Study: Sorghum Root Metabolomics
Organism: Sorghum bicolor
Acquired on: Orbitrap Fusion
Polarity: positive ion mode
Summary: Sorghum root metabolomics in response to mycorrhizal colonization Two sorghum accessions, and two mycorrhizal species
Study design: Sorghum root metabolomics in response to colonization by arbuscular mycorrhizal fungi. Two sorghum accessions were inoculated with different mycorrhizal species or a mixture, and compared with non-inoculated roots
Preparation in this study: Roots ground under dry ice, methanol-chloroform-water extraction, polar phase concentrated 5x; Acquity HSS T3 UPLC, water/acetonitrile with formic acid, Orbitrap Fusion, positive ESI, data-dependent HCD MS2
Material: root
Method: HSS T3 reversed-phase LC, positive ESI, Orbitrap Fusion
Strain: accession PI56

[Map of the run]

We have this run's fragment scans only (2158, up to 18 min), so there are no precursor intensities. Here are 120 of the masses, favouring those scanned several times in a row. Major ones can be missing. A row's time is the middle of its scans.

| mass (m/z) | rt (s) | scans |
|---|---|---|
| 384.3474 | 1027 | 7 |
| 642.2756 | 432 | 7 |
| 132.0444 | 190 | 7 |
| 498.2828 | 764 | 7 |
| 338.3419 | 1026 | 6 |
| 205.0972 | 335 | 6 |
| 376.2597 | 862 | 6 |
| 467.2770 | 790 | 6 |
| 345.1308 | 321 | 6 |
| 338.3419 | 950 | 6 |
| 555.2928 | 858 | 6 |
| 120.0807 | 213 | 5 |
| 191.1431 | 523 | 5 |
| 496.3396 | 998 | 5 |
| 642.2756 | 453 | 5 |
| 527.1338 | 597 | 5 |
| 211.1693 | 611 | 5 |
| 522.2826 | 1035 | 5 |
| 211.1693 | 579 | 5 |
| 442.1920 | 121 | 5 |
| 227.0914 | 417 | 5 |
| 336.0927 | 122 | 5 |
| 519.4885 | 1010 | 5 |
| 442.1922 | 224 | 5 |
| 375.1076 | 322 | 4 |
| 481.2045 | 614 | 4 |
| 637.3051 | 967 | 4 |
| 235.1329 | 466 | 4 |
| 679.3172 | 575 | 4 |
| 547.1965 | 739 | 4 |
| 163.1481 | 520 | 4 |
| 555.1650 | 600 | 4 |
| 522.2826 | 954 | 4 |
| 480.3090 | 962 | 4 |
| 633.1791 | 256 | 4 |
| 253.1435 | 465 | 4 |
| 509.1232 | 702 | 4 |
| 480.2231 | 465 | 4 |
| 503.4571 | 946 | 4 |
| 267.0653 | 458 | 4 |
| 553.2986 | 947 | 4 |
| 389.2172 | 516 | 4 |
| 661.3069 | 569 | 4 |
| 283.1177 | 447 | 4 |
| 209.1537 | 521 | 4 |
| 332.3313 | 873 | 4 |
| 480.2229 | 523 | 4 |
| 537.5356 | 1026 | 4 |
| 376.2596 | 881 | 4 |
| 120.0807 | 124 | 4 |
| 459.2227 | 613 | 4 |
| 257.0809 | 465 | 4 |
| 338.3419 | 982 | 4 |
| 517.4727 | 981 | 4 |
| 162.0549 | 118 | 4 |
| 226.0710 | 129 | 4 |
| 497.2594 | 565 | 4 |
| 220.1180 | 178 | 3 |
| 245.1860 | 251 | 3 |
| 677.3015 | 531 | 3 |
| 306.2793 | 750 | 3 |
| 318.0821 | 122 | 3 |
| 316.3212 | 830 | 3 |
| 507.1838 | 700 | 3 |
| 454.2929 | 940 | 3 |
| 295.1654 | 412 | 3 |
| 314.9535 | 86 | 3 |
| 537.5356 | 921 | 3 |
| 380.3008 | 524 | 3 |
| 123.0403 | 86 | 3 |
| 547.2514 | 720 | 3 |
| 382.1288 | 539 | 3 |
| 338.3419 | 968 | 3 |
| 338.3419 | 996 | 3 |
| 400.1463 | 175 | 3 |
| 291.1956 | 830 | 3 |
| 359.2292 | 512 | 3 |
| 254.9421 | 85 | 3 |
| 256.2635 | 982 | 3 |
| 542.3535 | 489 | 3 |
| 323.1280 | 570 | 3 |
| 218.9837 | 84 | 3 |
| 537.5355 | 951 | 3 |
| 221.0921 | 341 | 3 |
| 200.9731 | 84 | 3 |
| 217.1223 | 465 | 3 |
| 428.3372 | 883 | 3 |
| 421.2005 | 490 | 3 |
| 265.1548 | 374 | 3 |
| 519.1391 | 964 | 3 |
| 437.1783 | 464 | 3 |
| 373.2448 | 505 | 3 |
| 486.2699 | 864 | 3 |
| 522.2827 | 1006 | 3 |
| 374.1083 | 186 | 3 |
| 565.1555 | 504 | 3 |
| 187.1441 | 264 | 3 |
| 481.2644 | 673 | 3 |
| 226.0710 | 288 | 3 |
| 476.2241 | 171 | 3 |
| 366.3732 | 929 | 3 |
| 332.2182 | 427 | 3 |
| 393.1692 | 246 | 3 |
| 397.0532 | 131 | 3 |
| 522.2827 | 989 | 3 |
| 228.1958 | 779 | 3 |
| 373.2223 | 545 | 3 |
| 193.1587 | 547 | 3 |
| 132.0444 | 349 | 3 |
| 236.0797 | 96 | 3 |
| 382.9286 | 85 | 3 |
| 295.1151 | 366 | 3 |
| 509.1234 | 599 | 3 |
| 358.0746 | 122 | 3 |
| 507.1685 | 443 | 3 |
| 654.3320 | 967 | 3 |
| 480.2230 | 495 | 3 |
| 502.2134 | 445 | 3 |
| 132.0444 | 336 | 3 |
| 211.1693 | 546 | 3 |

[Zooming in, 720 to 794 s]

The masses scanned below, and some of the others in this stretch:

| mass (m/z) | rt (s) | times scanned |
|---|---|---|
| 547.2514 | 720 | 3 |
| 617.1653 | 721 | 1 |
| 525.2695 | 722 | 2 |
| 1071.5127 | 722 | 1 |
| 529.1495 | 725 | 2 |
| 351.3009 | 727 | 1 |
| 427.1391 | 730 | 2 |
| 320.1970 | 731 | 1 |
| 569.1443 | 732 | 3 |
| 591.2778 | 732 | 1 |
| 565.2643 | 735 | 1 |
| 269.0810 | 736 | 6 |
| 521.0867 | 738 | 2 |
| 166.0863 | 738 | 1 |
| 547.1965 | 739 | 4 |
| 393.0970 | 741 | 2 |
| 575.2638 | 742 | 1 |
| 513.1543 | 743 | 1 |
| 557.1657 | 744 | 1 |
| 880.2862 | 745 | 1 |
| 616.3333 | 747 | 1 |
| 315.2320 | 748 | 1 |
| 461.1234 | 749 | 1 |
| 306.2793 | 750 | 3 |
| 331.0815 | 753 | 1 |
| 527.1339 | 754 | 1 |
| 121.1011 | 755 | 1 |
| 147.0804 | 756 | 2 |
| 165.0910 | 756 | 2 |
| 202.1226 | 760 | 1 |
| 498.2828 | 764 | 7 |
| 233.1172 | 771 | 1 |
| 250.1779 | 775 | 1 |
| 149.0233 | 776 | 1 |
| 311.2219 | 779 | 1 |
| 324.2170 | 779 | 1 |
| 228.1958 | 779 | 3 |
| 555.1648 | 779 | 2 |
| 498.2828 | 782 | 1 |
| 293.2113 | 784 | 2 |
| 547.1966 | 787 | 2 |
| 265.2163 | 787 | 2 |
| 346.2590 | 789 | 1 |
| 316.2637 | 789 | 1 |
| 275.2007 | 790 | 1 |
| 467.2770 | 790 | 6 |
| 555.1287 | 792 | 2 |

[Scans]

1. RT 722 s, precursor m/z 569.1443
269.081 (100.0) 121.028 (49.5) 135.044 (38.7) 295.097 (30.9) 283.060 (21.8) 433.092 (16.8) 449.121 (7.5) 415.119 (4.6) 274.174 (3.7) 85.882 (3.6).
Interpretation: Tentative composition C32H25O10+.
Peaks:
  121.028 C7H5O2+
  135.044 C8H7O2+
  269.081 C16H13O4+
  449.121 C25H21O8+

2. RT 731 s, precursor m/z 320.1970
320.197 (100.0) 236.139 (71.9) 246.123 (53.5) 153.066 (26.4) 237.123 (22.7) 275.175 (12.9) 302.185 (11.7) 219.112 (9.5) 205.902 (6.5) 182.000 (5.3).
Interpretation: Likely formula C17H25N3O3 ([M+H]+, ion C17H26N3O3+).
Peaks:
  153.066 C7H9N2O2+
  219.112 C12H15N2O2+
  236.139 C12H18N3O2+ (loss of C5H8O)
  237.123 C12H17N2O3+ (loss of C5H9N)
  246.123 C13H16N3O2+ (loss of C4H10O)
  302.185 C17H24N3O2+ (loss of H2O)
  320.197 precursor

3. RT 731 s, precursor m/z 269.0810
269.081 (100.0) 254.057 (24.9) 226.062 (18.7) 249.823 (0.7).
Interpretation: Likely formula C16H12O4 ([M+H]+, ion C16H13O4+).
Peaks:
  226.062 C14H10O3+•
  254.057 C15H10O4+•
  269.081 precursor
Structure candidates, most likely first:
  Tectochrysin, COc1cc(O)c2c(=O)cc(-c3ccccc3)oc2c1 as [M+H]+, p=0.14
  isosakuranetin, COc1ccc(C2CC(=O)c3c(O)cc(O)cc3O2)cc1 as [M+H-H2O]+, p=0.03
  other, p=0.83

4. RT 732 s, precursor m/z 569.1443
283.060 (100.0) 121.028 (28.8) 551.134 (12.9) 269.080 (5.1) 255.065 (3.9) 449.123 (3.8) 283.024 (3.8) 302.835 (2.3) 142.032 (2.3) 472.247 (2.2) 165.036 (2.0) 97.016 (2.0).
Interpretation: Likely formula C32H24O10 ([M+H]+, ion C32H25O10+).

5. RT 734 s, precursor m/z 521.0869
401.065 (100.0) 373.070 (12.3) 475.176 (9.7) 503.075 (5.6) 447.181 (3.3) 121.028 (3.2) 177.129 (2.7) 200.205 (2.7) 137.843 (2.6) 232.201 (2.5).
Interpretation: Tentative composition C30H17O9+.
Peaks:
  373.070 C22H13O6+
  401.065 C23H13O7+

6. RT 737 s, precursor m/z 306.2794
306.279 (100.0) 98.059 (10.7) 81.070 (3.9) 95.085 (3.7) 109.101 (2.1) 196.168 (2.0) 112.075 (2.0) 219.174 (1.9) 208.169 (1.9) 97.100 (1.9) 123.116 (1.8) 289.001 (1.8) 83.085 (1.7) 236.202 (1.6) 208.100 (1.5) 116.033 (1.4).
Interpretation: Likely formula C20H35NO ([M+H]+, ion C20H36NO+).
Peaks:
  81.070 C6H9+
  83.085 C6H11+
  95.085 C7H11+
  97.100 C7H13+
  98.059 C5H8NO+
  109.101 C8H13+
  112.075 C6H10NO+
  123.116 C9H15+
  196.168 C12H22NO+
  208.169 C13H22NO+ (loss of C7H14)
  219.174 C15H23O+ (loss of C5H13N)
  306.279 precursor

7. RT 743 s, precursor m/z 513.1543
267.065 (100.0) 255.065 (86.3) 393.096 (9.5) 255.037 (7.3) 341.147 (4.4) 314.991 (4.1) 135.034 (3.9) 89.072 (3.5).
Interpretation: Tentative composition C30H25O8+.
Peaks:
  255.065 C15H11O4+
  267.065 C16H11O4+
  393.096 C22H17O7+

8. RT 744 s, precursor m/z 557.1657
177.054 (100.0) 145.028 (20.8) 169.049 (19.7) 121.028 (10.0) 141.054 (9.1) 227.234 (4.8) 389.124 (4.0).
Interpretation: Ion formula C28H29O12+; adduct and structure open. Likely class: Cinnamic acids and derivatives.
Peaks:
  121.028 C7H5O2+
  141.054 C7H9O3+
  145.028 C9H5O2+
  169.049 C8H9O4+
  177.054 C10H9O3+

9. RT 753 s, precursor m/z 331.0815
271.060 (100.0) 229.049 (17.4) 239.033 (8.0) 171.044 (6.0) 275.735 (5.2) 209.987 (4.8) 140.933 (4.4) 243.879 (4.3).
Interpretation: Ion formula C17H15O7+; adduct and structure open.
Peaks:
  171.044 C11H7O2+
  229.049 C13H9O4+
  271.060 C15H11O5+ (loss of C2H4O2)

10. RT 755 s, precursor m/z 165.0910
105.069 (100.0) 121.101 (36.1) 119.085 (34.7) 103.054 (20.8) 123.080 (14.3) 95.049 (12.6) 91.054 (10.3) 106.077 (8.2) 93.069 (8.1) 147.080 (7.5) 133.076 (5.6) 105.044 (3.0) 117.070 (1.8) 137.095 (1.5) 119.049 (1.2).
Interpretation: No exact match. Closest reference: 6-Methylcoumarin, Cc1ccc2oc(=O)ccc2c1 ([M+H]+ 161.0597), shifted by +4.0313 (+H4). Likely C10H12O2, observed as [M+H]+. Suggests four more hydrogens. Treat the relationship as a lead only.
Peaks:
  91.054 C7H7+ (loss of C3H6O2)
  95.049 C6H7O+ (loss of C4H6O)
  103.054 C8H7+ (loss of C2H6O2)
  105.069 C8H9+ (loss of C2H4O2)
  117.070 C9H9+ (loss of CH4O2)
  119.085 C9H11+ (loss of CH2O2)
  121.101 C9H13+ (loss of CO2)
  137.095 C9H13O+ (loss of CO)

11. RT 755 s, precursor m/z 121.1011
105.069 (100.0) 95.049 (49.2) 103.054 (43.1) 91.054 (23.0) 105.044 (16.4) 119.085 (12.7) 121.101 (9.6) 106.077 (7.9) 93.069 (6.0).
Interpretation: Ion formula C9H13+; adduct and structure open.
Peaks:
  91.054 C7H7+ (loss of C2H6)
  93.069 C7H9+ (loss of C2H4)
  105.069 C8H9+ (loss of CH4)
  121.101 precursor

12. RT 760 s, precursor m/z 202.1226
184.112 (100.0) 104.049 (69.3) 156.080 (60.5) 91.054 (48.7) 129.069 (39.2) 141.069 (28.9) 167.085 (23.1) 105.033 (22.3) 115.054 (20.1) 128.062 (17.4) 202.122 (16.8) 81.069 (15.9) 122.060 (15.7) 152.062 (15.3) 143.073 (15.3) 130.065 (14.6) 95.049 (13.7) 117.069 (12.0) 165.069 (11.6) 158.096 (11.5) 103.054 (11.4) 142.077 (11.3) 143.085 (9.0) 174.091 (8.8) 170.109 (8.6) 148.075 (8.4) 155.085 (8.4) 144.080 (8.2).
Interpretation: Likely formula C13H15NO ([M+H]+, ion C13H16NO+).
Peaks:
  81.069 C6H9+
  91.054 C7H7+
  95.049 C6H7O+
  103.054 C8H7+ (loss of C5H9NO)
  104.049 C7H6N+ (loss of C6H10O)
  105.033 C7H5O+ (loss of C6H11N)
  115.054 C9H7+ (loss of C4H9NO)
  117.069 C9H9+ (loss of C4H7NO)
  122.060 C7H8NO+ (loss of C6H8)
  128.062 C10H8+•
  129.069 C10H9+ (loss of C3H7NO)
  130.065 C9H8N+ (loss of C4H8O)
  141.069 C11H9+ (loss of C2H7NO)
  142.077 C11H10+•
  143.073 C10H9N+•
  143.085 C11H11+ (loss of C2H5NO)
  144.080 C10H10N+ (loss of C3H6O)
  148.075 C9H10NO+ (loss of C4H6)
  152.062 C12H8+•
  155.085 C12H11+ (loss of CH5NO)
  156.080 C11H10N+ (loss of C2H6O)
  158.096 C11H12N+ (loss of C2H4O)
  167.085 C13H11+ (loss of H2O + NH3)
  174.091 C11H12NO+ (loss of C2H4)
  184.112 C13H14N+ (loss of H2O)
  202.122 precursor
Structure candidates for C13H15NO [M+H]+, most likely first:
  ON=C(C1=CCCCC1)c1ccccc1 (in silico), p=0.11
  (NE)-N-[(2E)-2-benzylidenecyclohexylidene]hydroxylamine, ON=C1CCCCC1=Cc1ccccc1, p=0.05
  other, p=0.84

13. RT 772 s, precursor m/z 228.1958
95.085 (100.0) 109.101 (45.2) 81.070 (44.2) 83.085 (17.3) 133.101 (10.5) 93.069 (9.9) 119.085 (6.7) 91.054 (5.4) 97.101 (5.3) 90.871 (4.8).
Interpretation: Ion formula C13H26NO2+; adduct and structure open.
Peaks:
  81.070 C6H9+
  83.085 C6H11+
  91.054 C7H7+
  93.069 C7H9+
  95.085 C7H11+
  97.101 C7H13+
  109.101 C8H13+
  119.085 C9H11+
  133.101 C10H13+

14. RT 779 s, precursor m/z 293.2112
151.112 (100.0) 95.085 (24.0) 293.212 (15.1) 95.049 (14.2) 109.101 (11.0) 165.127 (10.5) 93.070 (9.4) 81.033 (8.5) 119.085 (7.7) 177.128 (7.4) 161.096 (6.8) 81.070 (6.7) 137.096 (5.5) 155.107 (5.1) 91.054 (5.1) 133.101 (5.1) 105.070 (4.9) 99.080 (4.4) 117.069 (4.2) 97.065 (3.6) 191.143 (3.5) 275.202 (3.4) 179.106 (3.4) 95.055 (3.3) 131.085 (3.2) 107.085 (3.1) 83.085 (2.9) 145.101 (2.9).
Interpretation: Ion formula C18H29O3+; adduct and structure open.
Peaks:
  81.033 C5H5O+
  81.070 C6H9+
  91.054 C7H7+
  93.070 C7H9+
  95.049 C6H7O+
  95.085 C7H11+
  99.080 C6H11O+
  105.070 C8H9+
  109.101 C8H13+
  117.069 C9H9+
  119.085 C9H11+
  133.101 C10H13+
  137.096 C9H13O+
  151.112 C10H15O+
  155.107 C9H15O2+
  161.096 C11H13O+
  165.127 C11H17O+
  177.128 C12H17O+
  293.212 precursor

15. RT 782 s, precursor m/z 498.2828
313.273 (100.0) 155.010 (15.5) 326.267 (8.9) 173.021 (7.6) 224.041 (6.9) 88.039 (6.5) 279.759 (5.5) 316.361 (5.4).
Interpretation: Ion formula C22H45NO9P+; adduct and structure open. Likely class: Glycerophospholipids.
Peaks:
  88.039 C3H6NO2+
  155.010 C3H8O5P+
  313.273 C19H37O3+
  326.267 C19H36NO3+

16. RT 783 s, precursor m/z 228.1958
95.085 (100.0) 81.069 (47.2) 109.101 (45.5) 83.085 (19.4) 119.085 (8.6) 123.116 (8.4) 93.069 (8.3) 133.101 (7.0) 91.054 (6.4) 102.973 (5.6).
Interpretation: Ion formula C13H26NO2+; adduct and structure open.
Peaks:
  81.069 C6H9+
  83.085 C6H11+
  91.054 C7H7+
  93.069 C7H9+
  95.085 C7H11+
  109.101 C8H13+
  119.085 C9H11+
  123.116 C9H15+
  133.101 C10H13+

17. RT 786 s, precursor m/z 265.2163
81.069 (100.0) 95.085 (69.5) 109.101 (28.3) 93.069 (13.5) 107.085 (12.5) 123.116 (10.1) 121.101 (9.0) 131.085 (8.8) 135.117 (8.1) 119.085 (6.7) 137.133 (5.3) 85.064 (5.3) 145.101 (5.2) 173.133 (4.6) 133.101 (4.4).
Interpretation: Ion formula C17H29O2+; adduct and structure open.
Peaks:
  81.069 C6H9+
  85.064 C5H9O+
  93.069 C7H9+
  95.085 C7H11+
  107.085 C8H11+
  109.101 C8H13+
  119.085 C9H11+
  121.101 C9H13+
  123.116 C9H15+
  131.085 C10H11+
  133.101 C10H13+
  135.117 C10H15+
  137.133 C10H17+
  145.101 C11H13+

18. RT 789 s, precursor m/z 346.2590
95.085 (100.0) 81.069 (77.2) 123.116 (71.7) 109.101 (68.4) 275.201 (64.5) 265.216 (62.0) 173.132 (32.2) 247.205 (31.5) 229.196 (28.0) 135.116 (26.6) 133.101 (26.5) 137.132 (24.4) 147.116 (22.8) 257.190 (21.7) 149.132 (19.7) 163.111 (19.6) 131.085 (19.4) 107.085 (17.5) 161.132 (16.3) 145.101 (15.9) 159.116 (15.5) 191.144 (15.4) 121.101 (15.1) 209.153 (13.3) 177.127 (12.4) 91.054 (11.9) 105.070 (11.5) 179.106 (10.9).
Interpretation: Likely formula C18H32O5 ([M+NH4]+, ion C18H36NO5+). Likely class: Fatty Acyls.
Peaks:
  81.069 C6H9+
  91.054 C7H7+
  95.085 C7H11+
  105.070 C8H9+
  107.085 C8H11+
  109.101 C8H13+
  121.101 C9H13+
  123.116 C9H15+
  131.085 C10H11+
  133.101 C10H13+
  135.116 C10H15+
  137.132 C10H17+
  145.101 C11H13+
  147.116 C11H15+
  149.132 C11H17+
  159.116 C12H15+
  161.132 C12H17+
  163.111 C11H15O+
  173.132 C13H17+
  177.127 C12H17O+
  179.106 C11H15O2+
  247.205 C17H27O+
  265.216 C17H29O2+

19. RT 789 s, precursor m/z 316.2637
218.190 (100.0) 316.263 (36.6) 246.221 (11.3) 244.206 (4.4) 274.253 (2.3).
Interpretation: Ion formula C21H34NO+; adduct and structure open.
Peaks:
  218.190 C15H24N+ (loss of C6H10O)
  246.221 C17H28N+ (loss of C4H6O)
  316.263 precursor

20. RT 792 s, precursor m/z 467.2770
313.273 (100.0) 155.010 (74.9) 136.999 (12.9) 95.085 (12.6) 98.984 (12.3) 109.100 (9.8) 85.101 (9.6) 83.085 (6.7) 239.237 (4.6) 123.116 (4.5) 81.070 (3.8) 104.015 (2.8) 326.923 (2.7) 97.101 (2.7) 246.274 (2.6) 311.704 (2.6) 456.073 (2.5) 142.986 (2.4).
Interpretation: Ion formula C22H44O8P+; adduct and structure open. Likely class: Glycerophospholipids.
Peaks:
  83.085 C6H11+
  85.101 C6H13+
  95.085 C7H11+
  98.984 H4O4P+
  109.100 C8H13+
  123.116 C9H15+
  136.999 C3H6O4P+
  155.010 C3H8O5P+
  239.237 C16H31O+
  313.273 C19H37O3+

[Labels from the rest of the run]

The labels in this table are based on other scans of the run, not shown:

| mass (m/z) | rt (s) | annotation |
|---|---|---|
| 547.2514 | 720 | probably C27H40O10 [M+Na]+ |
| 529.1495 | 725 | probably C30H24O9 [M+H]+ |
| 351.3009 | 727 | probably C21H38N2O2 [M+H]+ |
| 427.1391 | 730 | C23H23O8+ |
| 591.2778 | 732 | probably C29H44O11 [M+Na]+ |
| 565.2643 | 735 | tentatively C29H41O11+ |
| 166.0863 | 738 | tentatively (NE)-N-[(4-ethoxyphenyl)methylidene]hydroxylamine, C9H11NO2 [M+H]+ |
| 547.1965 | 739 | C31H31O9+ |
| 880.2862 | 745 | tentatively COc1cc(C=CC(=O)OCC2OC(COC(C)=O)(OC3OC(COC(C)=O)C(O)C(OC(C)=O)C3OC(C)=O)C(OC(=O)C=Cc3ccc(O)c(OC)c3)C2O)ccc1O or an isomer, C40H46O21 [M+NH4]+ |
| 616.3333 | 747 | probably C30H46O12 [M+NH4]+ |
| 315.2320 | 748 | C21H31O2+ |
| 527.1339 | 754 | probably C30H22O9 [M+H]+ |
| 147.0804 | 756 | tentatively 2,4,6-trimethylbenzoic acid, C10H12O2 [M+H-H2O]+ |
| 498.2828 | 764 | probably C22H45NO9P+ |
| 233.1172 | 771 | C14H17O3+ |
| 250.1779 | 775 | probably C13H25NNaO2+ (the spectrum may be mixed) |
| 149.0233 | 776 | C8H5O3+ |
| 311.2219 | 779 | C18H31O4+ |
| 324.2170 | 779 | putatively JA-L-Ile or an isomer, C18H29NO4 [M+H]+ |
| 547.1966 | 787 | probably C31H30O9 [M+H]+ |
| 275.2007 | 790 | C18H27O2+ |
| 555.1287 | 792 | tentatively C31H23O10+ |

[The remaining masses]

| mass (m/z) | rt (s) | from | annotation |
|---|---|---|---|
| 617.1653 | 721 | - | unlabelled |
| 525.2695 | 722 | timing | probably [M+H]+ of the molecule that gives 547.2514 (C27H40O10) |
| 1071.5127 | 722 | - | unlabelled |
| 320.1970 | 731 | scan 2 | probably C17H25N3O3 [M+H]+ |
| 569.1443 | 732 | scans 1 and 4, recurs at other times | probably C32H24O10 [M+H]+ (perhaps background, or a peak's tail) |
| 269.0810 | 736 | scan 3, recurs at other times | probably C16H12O4 [M+H]+ (perhaps background, or a peak's tail) |
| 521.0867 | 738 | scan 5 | tentatively C30H17O9+ |
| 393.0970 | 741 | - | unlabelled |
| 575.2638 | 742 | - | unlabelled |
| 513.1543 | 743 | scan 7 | tentatively C30H25O8+ |
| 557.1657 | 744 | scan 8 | C28H29O12+ |
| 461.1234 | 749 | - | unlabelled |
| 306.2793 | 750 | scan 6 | probably C20H35NO [M+H]+ |
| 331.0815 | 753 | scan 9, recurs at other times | C17H15O7+ (perhaps background, or a peak's tail) |
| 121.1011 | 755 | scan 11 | C9H13+ |
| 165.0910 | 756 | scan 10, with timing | probably [M+H]+ of the molecule that gives 147.0804 (tentatively 2,4,6-trimethylbenzoic acid) |
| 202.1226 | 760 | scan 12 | probably C13H15NO [M+H]+ |
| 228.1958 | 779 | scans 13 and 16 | C13H26NO2+ |
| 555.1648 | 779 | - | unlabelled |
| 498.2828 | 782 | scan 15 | C22H45NO9P+ |
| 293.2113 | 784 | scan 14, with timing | probably [M+H-2H2O]+ of the molecule that gives 346.2590 (C18H32O5) |
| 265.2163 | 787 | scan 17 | C17H29O2+ |
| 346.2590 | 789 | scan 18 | probably C18H32O5 [M+NH4]+ |
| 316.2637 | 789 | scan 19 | C21H34NO+ |
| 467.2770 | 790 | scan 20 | C22H44O8P+ |

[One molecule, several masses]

- At 720 s, 2 masses probably come from one molecule, C27H40O10: 547.2514 [M+Na]+ and 525.2695 [M+H]+.
- At 756 s, 2 masses probably come from one molecule, tentatively 2,4,6-trimethylbenzoic acid (C10H12O2): 147.0804 [M+H-H2O]+ and 165.0910 [M+H]+.
- At 789 s, 2 masses probably come from one molecule, C18H32O5: 346.2590 [M+NH4]+ and 293.2113 [M+H-2H2O]+.